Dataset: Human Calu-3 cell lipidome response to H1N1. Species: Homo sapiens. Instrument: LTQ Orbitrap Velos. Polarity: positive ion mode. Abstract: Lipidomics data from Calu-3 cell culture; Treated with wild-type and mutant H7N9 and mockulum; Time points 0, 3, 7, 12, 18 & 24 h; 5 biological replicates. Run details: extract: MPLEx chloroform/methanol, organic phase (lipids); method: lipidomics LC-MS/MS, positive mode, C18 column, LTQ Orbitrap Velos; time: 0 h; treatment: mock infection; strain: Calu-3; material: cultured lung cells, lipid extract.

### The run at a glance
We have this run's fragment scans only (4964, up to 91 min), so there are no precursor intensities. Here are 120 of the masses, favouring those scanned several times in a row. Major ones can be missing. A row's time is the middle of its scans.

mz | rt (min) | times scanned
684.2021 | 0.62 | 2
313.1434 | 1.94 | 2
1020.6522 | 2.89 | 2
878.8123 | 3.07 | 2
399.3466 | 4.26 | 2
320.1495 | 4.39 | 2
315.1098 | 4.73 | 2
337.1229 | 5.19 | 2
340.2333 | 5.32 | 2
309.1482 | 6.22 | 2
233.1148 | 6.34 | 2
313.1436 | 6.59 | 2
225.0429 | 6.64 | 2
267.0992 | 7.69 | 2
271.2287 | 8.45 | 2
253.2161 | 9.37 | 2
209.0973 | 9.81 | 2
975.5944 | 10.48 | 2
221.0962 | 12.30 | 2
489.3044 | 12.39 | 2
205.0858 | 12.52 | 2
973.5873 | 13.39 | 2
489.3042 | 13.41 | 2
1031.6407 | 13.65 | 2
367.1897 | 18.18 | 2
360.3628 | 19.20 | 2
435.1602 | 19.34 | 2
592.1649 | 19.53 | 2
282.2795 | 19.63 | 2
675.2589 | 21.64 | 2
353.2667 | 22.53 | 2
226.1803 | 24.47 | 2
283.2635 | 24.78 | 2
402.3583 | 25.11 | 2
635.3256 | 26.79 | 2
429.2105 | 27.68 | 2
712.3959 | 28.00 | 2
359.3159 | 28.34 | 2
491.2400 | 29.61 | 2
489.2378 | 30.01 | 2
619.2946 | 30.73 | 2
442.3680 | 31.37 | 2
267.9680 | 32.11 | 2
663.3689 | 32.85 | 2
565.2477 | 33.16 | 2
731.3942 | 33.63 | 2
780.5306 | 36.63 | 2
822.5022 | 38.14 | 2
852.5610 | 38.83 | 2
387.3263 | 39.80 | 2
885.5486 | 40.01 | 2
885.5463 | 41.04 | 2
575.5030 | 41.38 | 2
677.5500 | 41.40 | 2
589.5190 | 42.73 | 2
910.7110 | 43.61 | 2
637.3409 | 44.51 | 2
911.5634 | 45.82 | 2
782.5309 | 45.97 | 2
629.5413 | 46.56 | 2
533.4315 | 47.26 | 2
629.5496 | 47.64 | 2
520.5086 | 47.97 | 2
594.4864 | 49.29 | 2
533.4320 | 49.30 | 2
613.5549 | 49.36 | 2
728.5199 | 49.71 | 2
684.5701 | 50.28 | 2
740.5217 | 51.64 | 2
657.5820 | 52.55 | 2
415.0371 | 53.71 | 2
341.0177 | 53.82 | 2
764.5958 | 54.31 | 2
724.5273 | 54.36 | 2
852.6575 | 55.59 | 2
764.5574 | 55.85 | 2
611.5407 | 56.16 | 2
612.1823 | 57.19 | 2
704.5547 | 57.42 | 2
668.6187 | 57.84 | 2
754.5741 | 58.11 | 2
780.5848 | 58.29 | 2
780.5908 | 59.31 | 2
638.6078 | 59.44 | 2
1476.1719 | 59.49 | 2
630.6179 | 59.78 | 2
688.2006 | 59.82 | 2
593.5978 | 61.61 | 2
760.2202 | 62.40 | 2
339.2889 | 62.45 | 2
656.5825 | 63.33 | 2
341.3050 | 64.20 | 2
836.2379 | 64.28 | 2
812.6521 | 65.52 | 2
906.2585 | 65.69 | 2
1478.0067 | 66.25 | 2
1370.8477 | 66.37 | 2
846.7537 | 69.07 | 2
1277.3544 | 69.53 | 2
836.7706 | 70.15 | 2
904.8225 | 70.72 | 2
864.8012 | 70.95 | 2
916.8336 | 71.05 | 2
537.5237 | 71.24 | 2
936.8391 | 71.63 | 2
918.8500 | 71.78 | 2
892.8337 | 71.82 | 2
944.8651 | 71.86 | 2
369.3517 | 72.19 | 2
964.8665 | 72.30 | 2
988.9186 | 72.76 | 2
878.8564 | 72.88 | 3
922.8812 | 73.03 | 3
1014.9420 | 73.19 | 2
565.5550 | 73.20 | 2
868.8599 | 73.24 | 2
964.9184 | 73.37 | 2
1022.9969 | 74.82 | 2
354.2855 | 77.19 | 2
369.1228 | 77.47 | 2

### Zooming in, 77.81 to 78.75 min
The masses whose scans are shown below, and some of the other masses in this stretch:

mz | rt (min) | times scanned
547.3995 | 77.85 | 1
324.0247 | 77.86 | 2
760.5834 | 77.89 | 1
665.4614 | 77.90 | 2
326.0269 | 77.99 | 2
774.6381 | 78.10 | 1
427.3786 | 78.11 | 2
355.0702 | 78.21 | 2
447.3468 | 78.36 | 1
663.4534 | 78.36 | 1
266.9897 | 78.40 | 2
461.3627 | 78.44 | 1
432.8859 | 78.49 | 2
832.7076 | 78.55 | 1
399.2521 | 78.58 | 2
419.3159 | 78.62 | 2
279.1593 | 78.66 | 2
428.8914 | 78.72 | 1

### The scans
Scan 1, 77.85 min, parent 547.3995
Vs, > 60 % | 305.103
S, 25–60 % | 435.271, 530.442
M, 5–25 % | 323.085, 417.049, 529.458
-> The ion is C33H55O6+. This scan alone may not settle the call. Much of the strong signal is not assigned to this ion.

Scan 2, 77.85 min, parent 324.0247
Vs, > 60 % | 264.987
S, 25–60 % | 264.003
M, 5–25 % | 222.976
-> Likely inorganic or metal-containing ion. This scan alone may not settle the call. Confidence 0.78.

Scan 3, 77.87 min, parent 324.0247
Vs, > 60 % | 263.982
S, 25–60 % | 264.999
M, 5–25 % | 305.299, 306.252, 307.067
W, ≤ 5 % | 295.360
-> Likely inorganic or metal-containing ion. This scan alone may not settle the call. Confidence 0.78.

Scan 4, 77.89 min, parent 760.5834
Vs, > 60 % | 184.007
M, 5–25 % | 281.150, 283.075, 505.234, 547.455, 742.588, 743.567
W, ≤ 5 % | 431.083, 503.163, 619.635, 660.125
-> Best ion formula, uncertain: C42H83NO8P+. Confidence 0.53.
Assigned peaks: m/z 281.150 C12H26O5P+

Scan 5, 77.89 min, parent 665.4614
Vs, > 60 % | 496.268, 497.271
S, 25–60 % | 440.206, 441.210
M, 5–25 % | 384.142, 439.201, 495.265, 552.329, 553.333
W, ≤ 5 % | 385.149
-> Best ion formula, uncertain: C42H64O4P+. What was isolated is the M+2 isotope of that ion.

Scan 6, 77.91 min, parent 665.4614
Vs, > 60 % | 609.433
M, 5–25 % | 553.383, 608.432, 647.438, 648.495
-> Best ion formula, uncertain: C42H64O4P+. What was isolated is the M+2 isotope of that ion.

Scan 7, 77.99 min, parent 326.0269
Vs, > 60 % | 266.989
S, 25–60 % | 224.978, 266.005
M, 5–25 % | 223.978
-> Likely inorganic or metal-containing ion. This scan alone may not settle the call. Confidence 0.78.

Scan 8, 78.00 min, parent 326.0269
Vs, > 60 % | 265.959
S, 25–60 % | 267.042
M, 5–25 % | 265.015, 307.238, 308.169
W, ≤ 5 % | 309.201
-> Likely inorganic or metal-containing ion. This scan alone may not settle the call. Confidence 0.78.

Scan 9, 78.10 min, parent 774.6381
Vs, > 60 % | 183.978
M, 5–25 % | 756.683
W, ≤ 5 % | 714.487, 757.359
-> Best ion formula, uncertain: C44H89NO7P+. This scan alone may not settle the call.

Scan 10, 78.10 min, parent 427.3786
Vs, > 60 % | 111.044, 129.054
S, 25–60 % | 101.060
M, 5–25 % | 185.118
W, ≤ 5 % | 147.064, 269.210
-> C26H51O4+; most likely C26H50O4 as [M+H]+. No structure assigned. Confidence 0.98. Likely class: Fatty Acyls.
Ranked candidates for C26H50O4 [M+H]+: 0.21 bis(8-methylnonyl) hexanedioate, CC(C)CCCCCCCOC(=O)CCCCC(=O)OCCCCCCCC(C)C | 0.08 didecyl hexanedioate, CCCCCCCCCCOC(=O)CCCCC(=O)OCCCCCCCCCC | 0.03 bis(5-methyl-2-propan-2-ylhexyl) hexanedioate, CC(C)CCC(COC(=O)CCCCC(=O)OCC(CCC(C)C)C(C)C)C(C)C | 0.68 other
Assigned peaks: m/z 101.060 C5H9O2+ | m/z 111.044 C6H7O2+ | m/z 129.054 C6H9O3+ | m/z 147.064 C6H11O4+ | m/z 185.118 C10H17O3+ | m/z 269.210 C16H29O3+

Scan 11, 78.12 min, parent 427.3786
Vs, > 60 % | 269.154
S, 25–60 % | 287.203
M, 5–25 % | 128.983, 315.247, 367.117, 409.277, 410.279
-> The ion is C26H51O4+. This scan alone may not settle the call. Much of the strong signal is not assigned to this ion.

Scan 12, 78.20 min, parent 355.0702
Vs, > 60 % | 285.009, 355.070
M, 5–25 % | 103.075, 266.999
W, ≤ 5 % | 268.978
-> Likely siloxane background ion. Confidence 0.95.

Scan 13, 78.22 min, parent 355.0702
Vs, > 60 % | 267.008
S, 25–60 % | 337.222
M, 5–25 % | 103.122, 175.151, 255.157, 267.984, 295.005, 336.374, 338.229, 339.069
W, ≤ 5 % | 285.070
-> Likely siloxane background ion. This scan alone may not settle the call. Confidence 0.93.

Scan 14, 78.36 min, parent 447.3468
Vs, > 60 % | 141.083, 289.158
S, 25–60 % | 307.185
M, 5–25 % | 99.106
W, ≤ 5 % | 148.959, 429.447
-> Best ion formula, uncertain: C28H47O4+. This scan alone may not settle the call. Much of the strong signal is not assigned to this ion.

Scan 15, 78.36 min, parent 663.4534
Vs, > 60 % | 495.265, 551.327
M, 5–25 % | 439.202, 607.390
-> Likely Tris(2,4-di-tert-butylphenyl)phosphate, CC(C)(C)c1ccc(OP(=O)(Oc2ccc(C(C)(C)C)cc2C(C)(C)C)Oc2ccc(C(C)(C)C)cc2C(C)(C)C)c(C(C)(C)C)c1 (C42H63O4P, [M+H]+). Confidence 0.80. Likely class: Organic phosphoric acids and derivatives.
Ranked candidates for C42H63O4P [M+H]+: 0.80 Tris(2,4-di-tert-butylphenyl)phosphate, CC(C)(C)c1ccc(OP(=O)(Oc2ccc(C(C)(C)C)cc2C(C)(C)C)Oc2ccc(C(C)(C)C)cc2C(C)(C)C)c(C(C)(C)C)c1 | 0.04 tris(3,5-ditert-butylphenyl) phosphate, CC(C)(C)c1cc(OP(=O)(Oc2cc(C(C)(C)C)cc(C(C)(C)C)c2)Oc2cc(C(C)(C)C)cc(C(C)(C)C)c2)cc(C(C)(C)C)c1 | 0.16 other
Assigned peaks: m/z 439.202 C26H32O4P+ | m/z 495.265 C30H40O4P+ | m/z 551.327 C34H48O4P+ | m/z 607.390 C38H56O4P+ loss of C4H8

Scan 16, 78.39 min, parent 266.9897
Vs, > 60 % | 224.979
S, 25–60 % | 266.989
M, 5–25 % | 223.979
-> Likely inorganic or metal-containing ion. Confidence 0.80.

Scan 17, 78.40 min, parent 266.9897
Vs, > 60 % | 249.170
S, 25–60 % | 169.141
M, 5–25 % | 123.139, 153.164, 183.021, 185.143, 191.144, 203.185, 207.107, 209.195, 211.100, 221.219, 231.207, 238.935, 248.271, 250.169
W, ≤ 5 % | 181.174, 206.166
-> Likely inorganic or metal-containing ion. This scan alone may not settle the call. Confidence 0.78.

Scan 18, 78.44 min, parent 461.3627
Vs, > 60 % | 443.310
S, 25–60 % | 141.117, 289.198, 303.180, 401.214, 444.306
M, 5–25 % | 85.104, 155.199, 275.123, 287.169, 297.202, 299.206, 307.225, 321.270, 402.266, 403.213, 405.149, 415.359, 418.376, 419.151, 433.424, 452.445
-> Best ion formula, uncertain: C29H49O4+. This scan alone may not settle the call. Much of the strong signal is not assigned to this ion.

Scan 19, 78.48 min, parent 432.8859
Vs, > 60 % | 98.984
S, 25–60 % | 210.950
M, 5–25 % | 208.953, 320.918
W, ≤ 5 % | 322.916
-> Likely inorganic or metal-containing ion. Confidence 0.80.

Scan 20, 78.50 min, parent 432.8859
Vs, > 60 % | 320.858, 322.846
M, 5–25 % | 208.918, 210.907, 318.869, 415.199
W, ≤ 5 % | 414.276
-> Likely inorganic or metal-containing ion. This scan alone may not settle the call. Confidence 0.78.

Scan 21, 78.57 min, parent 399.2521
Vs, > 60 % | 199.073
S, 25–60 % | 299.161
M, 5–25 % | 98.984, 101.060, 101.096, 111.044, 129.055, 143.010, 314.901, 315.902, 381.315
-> C18H39O7P, [M+H]+: Tri(butoxyethyl)phosphate or an isomer (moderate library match). CCCCOCCOP(=O)(OCCOCCCC)OCCOCCCC. (Organic acids and derivatives > Organic phosphoric acids and derivatives).
Assigned peaks: m/z 98.984 H4O4P+ | m/z 101.096 C6H13O+ | m/z 143.010 C2H8O5P+ | m/z 199.073 C6H16O5P+ | m/z 299.161 C12H28O6P+

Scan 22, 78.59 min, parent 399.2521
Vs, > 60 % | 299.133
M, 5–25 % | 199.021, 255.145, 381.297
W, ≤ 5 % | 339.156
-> The ion is C18H40O7P+. This scan alone may not settle the call. Much of the strong signal is not assigned to this ion.

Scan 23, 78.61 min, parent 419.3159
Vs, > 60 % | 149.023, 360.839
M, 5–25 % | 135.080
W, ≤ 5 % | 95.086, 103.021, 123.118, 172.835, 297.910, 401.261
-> C26H43O4+; most likely C26H42O4 as [M+H]+. No structure assigned. Confidence 0.83. Likely class: Benzene and substituted derivatives. This scan alone may not settle the call.
Assigned peaks: m/z 95.086 C7H11+ | m/z 135.080 C9H11O+ | m/z 149.023 C8H5O3+

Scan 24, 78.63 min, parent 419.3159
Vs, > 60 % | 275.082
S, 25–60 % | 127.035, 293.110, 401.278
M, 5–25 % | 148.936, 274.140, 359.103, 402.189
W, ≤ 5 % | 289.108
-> Best ion formula, uncertain: C26H43O4+. This scan alone may not settle the call. Much of the strong signal is not assigned to this ion.

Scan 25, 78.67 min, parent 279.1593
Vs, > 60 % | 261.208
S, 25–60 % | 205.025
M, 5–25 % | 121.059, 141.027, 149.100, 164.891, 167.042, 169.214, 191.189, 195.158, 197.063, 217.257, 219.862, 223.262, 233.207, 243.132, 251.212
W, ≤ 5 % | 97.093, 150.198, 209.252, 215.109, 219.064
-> Best ion formula, uncertain: C16H23O4+. This scan alone may not settle the call. Much of the strong signal is not assigned to this ion.

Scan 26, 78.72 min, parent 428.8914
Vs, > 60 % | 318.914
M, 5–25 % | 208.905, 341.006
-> Likely Tris(1,3-dichloro-2-propyl) phosphate, O=P(OC(CCl)CCl)(OC(CCl)CCl)OC(CCl)CCl (C9H15Cl6O4P, [M+H]+). Confidence 0.75. Likely class: Organic phosphoric acids and derivatives. This scan alone may not settle the call.
Ranked candidates for C9H15Cl6O4P [M+H]+: 0.75 Tris(1,3-dichloro-2-propyl) phosphate, O=P(OC(CCl)CCl)(OC(CCl)CCl)OC(CCl)CCl | 0.25 other

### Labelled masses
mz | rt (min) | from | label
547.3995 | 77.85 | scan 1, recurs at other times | probably C33H55O6+ (the spectrum may be mixed) (perhaps background, or a peak's tail)
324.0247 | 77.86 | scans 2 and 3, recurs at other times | probably an inorganic or metal-containing ion (perhaps background, or a peak's tail)
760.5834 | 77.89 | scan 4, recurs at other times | tentatively C42H83NO8P+ (perhaps background, or a peak's tail)
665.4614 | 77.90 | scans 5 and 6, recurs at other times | perhaps an isotope peak of C42H64O4P+ (perhaps background, or a peak's tail)
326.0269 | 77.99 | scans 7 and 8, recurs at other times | probably an inorganic or metal-containing ion (perhaps background, or a peak's tail)
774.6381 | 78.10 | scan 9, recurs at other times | tentatively C44H89NO7P+ (perhaps background, or a peak's tail)
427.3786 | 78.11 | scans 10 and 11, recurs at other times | probably C26H50O4 [M+H]+ (perhaps background, or a peak's tail)
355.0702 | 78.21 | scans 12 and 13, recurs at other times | probably a siloxane background ion (perhaps background, or a peak's tail)
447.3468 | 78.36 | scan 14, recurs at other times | tentatively C28H47O4+ (the spectrum may be mixed) (perhaps background, or a peak's tail)
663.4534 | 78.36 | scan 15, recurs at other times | likely Tris(2,4-di-tert-butylphenyl)phosphate, C42H63O4P [M+H]+, usually a lab contaminant (perhaps background, or a peak's tail)
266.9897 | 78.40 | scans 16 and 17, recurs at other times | probably an inorganic or metal-containing ion (perhaps background, or a peak's tail)
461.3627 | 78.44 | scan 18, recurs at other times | tentatively C29H49O4+ (the spectrum may be mixed) (perhaps background, or a peak's tail)
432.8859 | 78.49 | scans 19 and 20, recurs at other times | probably an inorganic or metal-containing ion (perhaps background, or a peak's tail)
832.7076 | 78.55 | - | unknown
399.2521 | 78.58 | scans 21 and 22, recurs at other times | tentatively Tri(butoxyethyl)phosphate or an isomer, C18H39O7P [M+H]+, usually a lab contaminant (perhaps background, or a peak's tail)
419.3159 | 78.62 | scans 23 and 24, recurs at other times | probably C26H42O4 [M+H]+ (perhaps background, or a peak's tail)
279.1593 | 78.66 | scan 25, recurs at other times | tentatively C16H23O4+ (the spectrum may be mixed) (perhaps background, or a peak's tail)
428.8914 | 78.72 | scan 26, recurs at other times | likely Tris(1,3-dichloro-2-propyl) phosphate, C9H15Cl6O4P [M+H]+, usually a lab contaminant (perhaps background, or a peak's tail)